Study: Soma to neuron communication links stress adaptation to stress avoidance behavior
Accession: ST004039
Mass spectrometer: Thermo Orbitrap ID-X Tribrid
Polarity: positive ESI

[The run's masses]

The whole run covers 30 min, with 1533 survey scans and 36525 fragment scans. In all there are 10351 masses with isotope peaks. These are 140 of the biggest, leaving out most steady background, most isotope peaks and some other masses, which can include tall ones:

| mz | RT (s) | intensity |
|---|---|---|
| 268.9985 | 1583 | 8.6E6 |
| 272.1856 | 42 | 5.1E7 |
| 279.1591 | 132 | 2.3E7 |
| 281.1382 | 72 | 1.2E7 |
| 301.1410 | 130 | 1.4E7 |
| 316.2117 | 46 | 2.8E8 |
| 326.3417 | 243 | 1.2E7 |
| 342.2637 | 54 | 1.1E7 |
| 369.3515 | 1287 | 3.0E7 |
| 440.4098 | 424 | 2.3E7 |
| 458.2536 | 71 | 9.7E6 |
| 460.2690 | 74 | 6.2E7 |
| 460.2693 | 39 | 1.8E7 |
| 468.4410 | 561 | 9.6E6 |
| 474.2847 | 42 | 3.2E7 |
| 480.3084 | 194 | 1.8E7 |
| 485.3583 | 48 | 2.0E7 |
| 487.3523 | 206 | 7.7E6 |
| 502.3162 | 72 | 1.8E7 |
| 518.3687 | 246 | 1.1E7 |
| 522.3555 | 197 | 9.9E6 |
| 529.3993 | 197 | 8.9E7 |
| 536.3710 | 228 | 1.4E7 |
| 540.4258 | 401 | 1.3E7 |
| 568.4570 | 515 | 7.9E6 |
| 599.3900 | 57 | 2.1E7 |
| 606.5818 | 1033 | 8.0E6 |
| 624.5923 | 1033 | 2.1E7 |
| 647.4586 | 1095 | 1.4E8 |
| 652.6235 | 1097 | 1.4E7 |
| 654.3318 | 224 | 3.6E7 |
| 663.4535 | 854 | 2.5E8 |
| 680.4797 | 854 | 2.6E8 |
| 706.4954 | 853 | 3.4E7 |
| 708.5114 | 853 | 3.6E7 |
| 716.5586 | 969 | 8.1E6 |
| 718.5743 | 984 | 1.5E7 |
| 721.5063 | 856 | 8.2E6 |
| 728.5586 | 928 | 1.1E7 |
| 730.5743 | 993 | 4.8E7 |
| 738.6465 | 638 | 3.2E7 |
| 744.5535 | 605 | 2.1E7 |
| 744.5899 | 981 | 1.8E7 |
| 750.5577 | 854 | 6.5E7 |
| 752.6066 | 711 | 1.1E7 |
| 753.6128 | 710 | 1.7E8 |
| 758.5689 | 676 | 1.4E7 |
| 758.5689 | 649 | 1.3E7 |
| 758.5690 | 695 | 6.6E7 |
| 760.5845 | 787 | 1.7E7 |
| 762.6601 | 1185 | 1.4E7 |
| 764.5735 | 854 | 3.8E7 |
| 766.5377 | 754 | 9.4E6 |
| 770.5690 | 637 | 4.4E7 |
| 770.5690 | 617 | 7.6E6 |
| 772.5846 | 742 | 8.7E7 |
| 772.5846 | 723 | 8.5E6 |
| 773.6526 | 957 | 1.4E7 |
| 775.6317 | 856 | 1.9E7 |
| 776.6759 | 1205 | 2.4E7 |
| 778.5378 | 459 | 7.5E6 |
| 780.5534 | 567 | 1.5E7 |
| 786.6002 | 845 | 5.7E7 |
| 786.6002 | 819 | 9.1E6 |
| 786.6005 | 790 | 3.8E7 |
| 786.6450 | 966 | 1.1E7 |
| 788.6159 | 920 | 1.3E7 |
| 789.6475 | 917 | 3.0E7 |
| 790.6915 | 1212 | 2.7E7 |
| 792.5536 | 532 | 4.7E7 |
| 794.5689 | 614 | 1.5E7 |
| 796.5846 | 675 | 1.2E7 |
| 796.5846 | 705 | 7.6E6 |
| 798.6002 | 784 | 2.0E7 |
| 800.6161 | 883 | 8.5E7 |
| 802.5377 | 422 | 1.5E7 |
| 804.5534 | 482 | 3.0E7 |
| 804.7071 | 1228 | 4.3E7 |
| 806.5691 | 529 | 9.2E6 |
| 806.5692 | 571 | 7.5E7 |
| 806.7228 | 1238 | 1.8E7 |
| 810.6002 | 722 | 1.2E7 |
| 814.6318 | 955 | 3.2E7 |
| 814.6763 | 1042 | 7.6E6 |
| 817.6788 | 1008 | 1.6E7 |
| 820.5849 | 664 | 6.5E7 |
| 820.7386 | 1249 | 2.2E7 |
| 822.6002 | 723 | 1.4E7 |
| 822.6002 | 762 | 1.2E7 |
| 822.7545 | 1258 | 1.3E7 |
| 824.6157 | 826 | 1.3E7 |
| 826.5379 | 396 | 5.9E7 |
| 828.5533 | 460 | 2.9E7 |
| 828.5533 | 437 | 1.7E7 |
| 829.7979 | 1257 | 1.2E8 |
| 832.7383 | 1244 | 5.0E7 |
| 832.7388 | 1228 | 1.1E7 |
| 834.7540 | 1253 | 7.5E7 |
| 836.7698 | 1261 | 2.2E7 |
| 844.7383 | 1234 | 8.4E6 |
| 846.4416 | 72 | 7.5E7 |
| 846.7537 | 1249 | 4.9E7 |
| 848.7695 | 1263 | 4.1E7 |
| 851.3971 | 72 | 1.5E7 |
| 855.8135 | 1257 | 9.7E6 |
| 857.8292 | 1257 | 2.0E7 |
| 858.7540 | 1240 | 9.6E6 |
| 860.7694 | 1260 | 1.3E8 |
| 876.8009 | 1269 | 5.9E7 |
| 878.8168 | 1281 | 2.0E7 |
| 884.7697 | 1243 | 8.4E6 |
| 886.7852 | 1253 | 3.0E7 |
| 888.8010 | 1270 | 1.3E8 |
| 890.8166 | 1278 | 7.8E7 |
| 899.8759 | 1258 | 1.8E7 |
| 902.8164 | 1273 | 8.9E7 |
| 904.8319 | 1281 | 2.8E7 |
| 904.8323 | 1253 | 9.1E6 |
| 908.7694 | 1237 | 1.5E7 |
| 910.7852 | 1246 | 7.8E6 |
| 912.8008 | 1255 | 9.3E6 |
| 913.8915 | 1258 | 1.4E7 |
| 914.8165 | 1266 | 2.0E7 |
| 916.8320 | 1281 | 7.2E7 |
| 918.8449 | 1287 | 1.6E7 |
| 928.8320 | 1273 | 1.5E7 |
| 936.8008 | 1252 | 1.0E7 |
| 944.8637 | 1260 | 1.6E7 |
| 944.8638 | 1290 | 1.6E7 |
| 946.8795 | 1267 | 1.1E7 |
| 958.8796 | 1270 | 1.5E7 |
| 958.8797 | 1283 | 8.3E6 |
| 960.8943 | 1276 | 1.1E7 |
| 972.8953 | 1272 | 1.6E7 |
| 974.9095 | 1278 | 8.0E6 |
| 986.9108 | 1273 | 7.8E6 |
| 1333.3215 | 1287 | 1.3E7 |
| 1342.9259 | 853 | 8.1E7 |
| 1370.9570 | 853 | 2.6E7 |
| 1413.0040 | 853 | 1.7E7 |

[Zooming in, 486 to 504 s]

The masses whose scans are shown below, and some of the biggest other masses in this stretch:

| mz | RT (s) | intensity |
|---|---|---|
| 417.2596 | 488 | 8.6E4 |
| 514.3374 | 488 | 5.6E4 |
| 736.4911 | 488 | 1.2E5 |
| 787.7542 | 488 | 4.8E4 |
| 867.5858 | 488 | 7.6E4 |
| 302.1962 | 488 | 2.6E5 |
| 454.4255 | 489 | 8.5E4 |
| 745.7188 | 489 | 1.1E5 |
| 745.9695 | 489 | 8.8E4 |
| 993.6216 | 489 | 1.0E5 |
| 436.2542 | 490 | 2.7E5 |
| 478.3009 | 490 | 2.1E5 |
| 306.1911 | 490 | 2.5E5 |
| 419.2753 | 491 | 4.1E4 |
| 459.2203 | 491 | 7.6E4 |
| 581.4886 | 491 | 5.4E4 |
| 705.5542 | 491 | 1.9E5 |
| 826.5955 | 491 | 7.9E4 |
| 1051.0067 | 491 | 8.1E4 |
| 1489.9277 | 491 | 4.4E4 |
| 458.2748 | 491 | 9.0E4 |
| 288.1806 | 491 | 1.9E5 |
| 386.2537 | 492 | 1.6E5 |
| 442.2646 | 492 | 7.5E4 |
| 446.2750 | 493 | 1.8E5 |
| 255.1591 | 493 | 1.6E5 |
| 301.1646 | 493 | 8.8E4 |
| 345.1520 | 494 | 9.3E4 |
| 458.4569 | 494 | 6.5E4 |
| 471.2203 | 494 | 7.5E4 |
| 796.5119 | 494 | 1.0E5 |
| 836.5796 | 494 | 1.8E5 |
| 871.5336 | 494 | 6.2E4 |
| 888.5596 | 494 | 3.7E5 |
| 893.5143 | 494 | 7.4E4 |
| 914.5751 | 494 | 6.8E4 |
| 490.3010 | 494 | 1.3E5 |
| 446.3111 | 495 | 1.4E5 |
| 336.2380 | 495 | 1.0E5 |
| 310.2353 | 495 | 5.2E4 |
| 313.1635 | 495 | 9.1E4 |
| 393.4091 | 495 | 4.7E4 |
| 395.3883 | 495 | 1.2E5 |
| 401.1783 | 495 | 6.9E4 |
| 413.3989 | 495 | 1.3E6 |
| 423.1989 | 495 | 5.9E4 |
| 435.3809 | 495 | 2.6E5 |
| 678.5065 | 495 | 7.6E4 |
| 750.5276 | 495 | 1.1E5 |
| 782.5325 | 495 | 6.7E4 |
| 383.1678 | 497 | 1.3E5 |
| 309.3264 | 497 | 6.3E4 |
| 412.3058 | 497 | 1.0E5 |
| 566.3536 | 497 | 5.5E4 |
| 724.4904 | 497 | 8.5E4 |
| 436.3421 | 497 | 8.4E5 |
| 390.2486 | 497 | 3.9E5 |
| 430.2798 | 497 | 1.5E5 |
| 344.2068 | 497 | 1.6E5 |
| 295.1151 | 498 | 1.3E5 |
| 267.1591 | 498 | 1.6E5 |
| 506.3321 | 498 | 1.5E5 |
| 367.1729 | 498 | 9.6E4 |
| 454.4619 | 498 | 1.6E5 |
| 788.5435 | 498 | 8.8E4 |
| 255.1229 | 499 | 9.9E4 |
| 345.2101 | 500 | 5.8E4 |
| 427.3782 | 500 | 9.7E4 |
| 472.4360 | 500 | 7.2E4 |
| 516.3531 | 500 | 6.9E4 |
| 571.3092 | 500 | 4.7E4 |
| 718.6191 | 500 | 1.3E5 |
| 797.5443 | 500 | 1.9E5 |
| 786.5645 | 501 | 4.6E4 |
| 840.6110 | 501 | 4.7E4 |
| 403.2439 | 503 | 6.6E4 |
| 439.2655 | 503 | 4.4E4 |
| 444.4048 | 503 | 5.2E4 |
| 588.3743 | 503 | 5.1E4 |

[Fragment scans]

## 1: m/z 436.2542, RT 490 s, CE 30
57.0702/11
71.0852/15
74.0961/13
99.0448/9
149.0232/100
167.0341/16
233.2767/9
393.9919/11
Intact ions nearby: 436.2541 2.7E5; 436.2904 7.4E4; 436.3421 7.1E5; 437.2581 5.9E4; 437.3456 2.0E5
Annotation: Fragments with one fitting formula: 74.0961 C4H12N+, 71.0852 C5H11+, 57.0702 C4H9+. The spectrum may be mixed.

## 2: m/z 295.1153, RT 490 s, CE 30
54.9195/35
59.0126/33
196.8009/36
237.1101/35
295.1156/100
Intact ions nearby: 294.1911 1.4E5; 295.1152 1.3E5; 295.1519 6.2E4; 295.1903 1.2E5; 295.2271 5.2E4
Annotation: The ion is C13H20NaO6+. This ion alone may not settle the call. The spectrum may be mixed.

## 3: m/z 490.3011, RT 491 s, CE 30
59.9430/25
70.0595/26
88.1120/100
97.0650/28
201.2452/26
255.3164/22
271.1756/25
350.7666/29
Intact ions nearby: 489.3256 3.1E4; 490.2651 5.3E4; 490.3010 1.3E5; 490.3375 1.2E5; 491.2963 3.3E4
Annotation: Fragments with one fitting formula: 97.0650 C6H9O+, 88.1120 C5H14N+. Formula candidates: C24H44NO9+, score 0.27. The spectrum may be mixed.

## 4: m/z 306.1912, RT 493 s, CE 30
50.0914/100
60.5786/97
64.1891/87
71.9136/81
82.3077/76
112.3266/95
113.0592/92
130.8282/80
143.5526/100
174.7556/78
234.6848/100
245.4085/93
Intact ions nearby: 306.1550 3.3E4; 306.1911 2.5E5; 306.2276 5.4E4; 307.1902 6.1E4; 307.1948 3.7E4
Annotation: Tentative composition C14H28NO6+. A better scan would help confirm this. Much of the strong signal is not assigned to this ion.

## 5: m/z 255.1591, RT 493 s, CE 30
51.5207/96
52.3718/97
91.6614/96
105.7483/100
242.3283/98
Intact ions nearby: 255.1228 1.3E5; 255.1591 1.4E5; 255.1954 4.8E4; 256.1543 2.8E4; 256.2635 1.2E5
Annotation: Tentative composition C14H23O4+. A better scan would help confirm this. Much of the strong signal is not assigned to this ion. The spectrum may be mixed.

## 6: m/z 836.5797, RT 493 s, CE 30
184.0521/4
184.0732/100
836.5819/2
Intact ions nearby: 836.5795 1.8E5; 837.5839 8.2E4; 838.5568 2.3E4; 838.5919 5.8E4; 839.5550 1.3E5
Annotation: Ion C47H83NO9P+, likely [M+H]+ of C47H82NO9P; structure open. (p = 0.72).
Assigned peaks:
  184.0732 C5H15NO4P+
  836.5819 C47H83NO9P+ precursor

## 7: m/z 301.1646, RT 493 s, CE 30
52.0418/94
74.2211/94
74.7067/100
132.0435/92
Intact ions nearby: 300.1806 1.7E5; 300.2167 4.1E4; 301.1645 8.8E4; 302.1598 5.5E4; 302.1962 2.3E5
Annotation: Tentative composition C15H25O6+. This ion alone may not settle the call. Much of the strong signal is not assigned to this ion.

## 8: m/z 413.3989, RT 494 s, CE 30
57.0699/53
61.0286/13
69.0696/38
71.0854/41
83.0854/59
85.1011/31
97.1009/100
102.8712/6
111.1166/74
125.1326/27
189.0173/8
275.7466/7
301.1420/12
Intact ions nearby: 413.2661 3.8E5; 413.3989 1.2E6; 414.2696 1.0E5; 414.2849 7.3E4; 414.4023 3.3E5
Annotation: Ion C26H53O3+, likely [M+H]+ of C26H52O3; structure open. (p = 0.98).
Assigned peaks:
  57.0699 C4H9+
  61.0286 C2H5O2+
  69.0696 C5H9+
  71.0854 C5H11+
  83.0854 C6H11+
  85.1011 C6H13+
  97.1009 C7H13+
  111.1166 C8H15+
  125.1326 C9H17+

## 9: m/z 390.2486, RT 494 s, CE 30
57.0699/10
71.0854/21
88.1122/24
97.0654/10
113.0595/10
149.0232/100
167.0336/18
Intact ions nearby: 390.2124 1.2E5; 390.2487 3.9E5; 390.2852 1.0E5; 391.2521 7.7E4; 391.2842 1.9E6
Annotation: Fragments with one fitting formula: 113.0595 C6H9O2+, 88.1122 C5H14N+, 71.0854 C5H11+, 57.0699 C4H9+.

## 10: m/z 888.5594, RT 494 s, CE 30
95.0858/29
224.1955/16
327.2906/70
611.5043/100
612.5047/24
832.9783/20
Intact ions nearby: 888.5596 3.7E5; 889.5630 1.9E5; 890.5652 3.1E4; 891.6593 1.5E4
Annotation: Tentative composition C46H83NO13P+.

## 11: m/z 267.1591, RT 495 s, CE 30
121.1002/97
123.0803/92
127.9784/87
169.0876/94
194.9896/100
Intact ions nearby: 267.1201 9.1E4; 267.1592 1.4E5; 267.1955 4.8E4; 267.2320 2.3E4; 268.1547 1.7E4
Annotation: Tentative composition C15H23O4+. Much of the strong signal is not assigned to this ion. The spectrum may be mixed.

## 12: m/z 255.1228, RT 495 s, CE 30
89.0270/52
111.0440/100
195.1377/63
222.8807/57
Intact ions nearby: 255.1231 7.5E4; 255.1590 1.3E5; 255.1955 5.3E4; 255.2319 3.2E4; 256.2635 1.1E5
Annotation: Tentative composition C13H19O5+. This ion alone may not settle the call. (p = 0.75) The spectrum may be mixed.
Assigned peaks:
  111.0440 C6H7O2+

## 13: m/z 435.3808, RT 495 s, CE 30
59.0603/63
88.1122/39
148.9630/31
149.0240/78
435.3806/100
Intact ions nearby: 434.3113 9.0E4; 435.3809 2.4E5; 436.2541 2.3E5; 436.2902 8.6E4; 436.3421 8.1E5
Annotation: Elutes with scan 8, and together they fit one molecule, C26H52O3, as [M+H]+ there and [M+Na]+ here. That would make the ion C26H52NaO3+.

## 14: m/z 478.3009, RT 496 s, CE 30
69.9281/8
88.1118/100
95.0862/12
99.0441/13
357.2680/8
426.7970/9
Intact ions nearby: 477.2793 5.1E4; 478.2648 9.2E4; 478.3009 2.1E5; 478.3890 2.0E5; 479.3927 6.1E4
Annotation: Formula candidates: C23H44NO9+, score 0.60. Assuming C23H44NO9+: assigned ions: 99.0441 C5H7O2+, 95.0862 C7H11+. The spectrum may be mixed.

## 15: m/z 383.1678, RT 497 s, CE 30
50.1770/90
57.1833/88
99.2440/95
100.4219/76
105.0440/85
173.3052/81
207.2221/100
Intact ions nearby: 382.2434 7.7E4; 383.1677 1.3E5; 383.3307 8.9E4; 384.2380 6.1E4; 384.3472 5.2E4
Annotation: Tentative composition C17H28NaO8+. This ion alone may not settle the call. Much of the strong signal is not assigned to this ion. The spectrum may be mixed.

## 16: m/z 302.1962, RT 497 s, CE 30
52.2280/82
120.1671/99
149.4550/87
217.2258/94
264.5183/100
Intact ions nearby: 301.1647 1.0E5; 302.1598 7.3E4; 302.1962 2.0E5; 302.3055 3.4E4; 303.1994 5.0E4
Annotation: Tentative composition C15H28NO5+. A better scan would help confirm this. Much of the strong signal is not assigned to this ion.

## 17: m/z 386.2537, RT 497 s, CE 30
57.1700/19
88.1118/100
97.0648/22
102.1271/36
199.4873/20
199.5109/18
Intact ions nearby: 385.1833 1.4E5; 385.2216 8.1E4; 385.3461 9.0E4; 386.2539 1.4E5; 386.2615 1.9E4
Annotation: Tentative composition C20H36NO6+. A better scan would help confirm this. (p = 0.79) The spectrum may be mixed.
Assigned peaks:
  88.1118 C5H14N+
  97.0648 C6H9O+
  102.1271 C6H16N+

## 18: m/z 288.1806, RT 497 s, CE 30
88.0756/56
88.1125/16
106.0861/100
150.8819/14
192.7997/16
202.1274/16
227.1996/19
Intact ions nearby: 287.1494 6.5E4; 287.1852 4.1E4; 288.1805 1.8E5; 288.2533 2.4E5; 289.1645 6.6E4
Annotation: The ion is C14H26NO5+. A better scan would help confirm this. (p = 0.96) The spectrum may be mixed.
Assigned peaks:
  88.0756 C4H10NO+
  88.1125 C5H14N+
  106.0861 C4H12NO2+

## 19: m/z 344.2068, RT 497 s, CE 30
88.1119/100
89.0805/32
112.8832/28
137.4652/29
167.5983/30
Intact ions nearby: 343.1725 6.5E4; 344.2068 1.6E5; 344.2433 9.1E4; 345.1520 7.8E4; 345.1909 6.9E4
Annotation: Tentative composition C17H30NO6+. This ion alone may not settle the call. The spectrum may be mixed.

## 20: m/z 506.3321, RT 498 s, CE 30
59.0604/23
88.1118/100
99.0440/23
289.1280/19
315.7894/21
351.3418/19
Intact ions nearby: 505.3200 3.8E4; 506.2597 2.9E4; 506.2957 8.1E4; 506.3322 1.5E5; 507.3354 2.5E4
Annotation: Fragments with one fitting formula: 99.0440 C5H7O2+, 88.1118 C5H14N+, 59.0604 C2H7N2+.

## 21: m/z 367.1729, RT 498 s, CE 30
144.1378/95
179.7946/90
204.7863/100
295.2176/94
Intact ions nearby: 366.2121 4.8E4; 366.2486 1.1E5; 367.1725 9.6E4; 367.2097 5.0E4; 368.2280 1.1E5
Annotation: Tentative composition C17H28NaO7+. This ion alone may not settle the call. Much of the strong signal is not assigned to this ion. The spectrum may be mixed.

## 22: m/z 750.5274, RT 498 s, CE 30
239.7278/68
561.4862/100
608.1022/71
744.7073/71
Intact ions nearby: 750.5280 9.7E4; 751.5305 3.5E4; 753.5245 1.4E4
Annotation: Tentative composition C39H77NO10P+.

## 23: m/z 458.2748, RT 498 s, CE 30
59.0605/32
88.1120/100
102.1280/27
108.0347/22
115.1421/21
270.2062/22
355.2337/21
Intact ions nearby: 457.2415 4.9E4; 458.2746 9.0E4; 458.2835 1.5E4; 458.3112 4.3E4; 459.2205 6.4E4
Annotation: Fragments with one fitting formula: 102.1280 C6H16N+, 88.1120 C5H14N+, 59.0605 C2H7N2+. The spectrum may be mixed.

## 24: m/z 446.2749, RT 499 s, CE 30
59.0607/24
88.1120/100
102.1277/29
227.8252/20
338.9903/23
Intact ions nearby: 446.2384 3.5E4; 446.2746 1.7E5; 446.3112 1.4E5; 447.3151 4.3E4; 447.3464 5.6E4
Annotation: Fragments with one fitting formula: 102.1277 C6H16N+, 88.1120 C5H14N+, 59.0607 C2H7N2+. The spectrum may be mixed.

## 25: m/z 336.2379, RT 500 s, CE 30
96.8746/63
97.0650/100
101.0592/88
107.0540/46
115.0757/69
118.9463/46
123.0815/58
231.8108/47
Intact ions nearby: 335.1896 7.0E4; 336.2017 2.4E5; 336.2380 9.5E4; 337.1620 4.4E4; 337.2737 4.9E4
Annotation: The ion is C16H34NO6+. A better scan would help confirm this. The spectrum may be mixed.

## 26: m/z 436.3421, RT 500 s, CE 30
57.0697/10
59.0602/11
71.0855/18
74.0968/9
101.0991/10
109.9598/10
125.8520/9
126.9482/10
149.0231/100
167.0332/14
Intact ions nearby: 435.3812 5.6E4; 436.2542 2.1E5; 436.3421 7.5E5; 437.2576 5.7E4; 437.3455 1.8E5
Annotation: Ion C26H46NO4+, likely [M+NH4]+ of C26H42O4; structure open. (p = 0.93).
Assigned peaks:
  57.0697 C4H9+
  71.0855 C5H11+
  149.0231 C8H5O3+
  167.0332 C8H7O4+

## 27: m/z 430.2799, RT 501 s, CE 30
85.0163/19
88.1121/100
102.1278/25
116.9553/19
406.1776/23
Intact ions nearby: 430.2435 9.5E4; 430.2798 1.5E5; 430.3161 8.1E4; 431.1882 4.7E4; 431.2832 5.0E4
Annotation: Formula candidates: C22H40NO7+, score 0.56. Assuming C22H40NO7+: fragment formulas: 102.1278 C6H16N+, 88.1121 C5H14N+. The spectrum may be mixed.

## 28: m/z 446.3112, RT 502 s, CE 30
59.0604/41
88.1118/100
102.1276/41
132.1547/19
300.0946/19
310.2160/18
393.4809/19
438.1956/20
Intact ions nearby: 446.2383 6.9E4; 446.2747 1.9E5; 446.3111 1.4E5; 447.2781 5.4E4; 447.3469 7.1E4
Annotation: Fragments with one fitting formula: 102.1276 C6H16N+, 88.1118 C5H14N+, 59.0604 C2H7N2+. The spectrum may be mixed.

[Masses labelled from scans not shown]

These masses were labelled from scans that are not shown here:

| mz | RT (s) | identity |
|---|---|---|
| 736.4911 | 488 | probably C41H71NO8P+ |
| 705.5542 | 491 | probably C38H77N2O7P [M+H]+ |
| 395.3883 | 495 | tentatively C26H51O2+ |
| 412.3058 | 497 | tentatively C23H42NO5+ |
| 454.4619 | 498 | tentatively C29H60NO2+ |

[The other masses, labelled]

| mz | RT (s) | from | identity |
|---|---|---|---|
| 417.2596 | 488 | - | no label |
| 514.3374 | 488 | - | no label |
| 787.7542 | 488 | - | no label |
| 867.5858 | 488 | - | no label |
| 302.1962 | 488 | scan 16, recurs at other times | tentatively C15H28NO5+ (the spectrum may be mixed) (perhaps background, or a peak's tail) |
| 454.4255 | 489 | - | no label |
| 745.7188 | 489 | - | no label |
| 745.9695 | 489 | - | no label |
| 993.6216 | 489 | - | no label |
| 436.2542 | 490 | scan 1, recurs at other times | no label (perhaps background, or a peak's tail) |
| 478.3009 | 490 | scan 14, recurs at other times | no label (perhaps background, or a peak's tail) |
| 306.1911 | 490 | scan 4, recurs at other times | tentatively C14H28NO6+ (the spectrum may be mixed) (perhaps background, or a peak's tail) |
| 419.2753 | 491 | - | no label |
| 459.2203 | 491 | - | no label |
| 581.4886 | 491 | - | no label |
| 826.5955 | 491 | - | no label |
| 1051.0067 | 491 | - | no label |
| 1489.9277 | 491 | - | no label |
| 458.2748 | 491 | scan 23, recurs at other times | no label (perhaps background, or a peak's tail) |
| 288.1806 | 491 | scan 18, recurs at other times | probably C14H26NO5+ (the spectrum may be mixed) (perhaps background, or a peak's tail) |
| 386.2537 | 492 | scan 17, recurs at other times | tentatively C20H36NO6+ (the spectrum may be mixed) (perhaps background, or a peak's tail) |
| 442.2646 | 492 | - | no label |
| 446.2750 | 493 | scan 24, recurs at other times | no label (perhaps background, or a peak's tail) |
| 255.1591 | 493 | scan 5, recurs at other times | tentatively C14H23O4+ (the spectrum may be mixed) (perhaps background, or a peak's tail) |
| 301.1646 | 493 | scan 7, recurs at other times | tentatively C15H25O6+ (the spectrum may be mixed) (perhaps background, or a peak's tail) |
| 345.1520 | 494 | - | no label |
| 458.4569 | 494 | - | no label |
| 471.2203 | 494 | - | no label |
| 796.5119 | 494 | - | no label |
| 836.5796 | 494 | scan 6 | probably C47H82NO9P [M+H]+ |
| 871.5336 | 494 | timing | probably [M+H]+ of the molecule that gives 888.5596 (tentatively C46H79O13P) |
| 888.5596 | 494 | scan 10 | tentatively C46H83NO13P+, which with 871.5336 and 893.5143 fits [M+NH4]+ of C46H79O13P |
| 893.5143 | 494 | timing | probably [M+Na]+ of the molecule that gives 888.5596 (tentatively C46H79O13P) |
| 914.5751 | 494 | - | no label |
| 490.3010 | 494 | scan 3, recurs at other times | no label (perhaps background, or a peak's tail) |
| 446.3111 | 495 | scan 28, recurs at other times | no label (perhaps background, or a peak's tail) |
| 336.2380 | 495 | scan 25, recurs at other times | probably C16H34NO6+ (the spectrum may be mixed) (perhaps background, or a peak's tail) |
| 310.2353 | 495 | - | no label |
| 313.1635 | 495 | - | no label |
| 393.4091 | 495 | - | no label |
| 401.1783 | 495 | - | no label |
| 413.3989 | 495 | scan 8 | probably C26H52O3 [M+H]+ |
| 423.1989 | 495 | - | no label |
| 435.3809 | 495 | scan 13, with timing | probably [M+Na]+ of the molecule that gives 413.3989 (C26H52O3) |
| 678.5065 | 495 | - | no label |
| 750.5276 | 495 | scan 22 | tentatively C39H77NO10P+ |
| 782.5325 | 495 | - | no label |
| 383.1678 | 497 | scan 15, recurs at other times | tentatively C17H28NaO8+ (the spectrum may be mixed) (perhaps background, or a peak's tail) |
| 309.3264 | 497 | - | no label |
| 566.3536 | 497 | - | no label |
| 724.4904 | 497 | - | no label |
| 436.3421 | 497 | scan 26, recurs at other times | probably C26H42O4 [M+NH4]+ (perhaps background, or a peak's tail) |
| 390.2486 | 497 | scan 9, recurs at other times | no label (perhaps background, or a peak's tail) |
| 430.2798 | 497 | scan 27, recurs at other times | no label (perhaps background, or a peak's tail) |
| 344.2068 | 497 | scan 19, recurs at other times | tentatively C17H30NO6+ (the spectrum may be mixed) (perhaps background, or a peak's tail) |
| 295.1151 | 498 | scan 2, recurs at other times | probably C13H20NaO6+ (the spectrum may be mixed) (perhaps background, or a peak's tail) |
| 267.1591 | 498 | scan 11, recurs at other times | tentatively C15H23O4+ (the spectrum may be mixed) (perhaps background, or a peak's tail) |
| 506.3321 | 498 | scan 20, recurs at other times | no label (perhaps background, or a peak's tail) |
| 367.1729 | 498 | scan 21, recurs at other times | tentatively C17H28NaO7+ (the spectrum may be mixed) (perhaps background, or a peak's tail) |
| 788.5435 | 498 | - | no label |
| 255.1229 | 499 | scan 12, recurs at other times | tentatively C13H19O5+ (the spectrum may be mixed) (perhaps background, or a peak's tail) |
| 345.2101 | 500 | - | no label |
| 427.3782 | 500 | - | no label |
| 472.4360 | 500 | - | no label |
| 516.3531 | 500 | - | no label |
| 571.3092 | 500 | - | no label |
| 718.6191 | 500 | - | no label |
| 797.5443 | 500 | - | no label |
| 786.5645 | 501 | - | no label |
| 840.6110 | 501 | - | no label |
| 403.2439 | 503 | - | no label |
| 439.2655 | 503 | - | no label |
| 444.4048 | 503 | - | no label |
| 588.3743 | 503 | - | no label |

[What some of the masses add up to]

- At 494 s, 3 masses probably come from one molecule, C46H79O13P: 888.5596 [M+NH4]+, 871.5336 [M+H]+ and 893.5143 [M+Na]+.
- At 495 s, 2 masses probably come from one molecule, C26H52O3: 413.3989 [M+H]+ and 435.3809 [M+Na]+.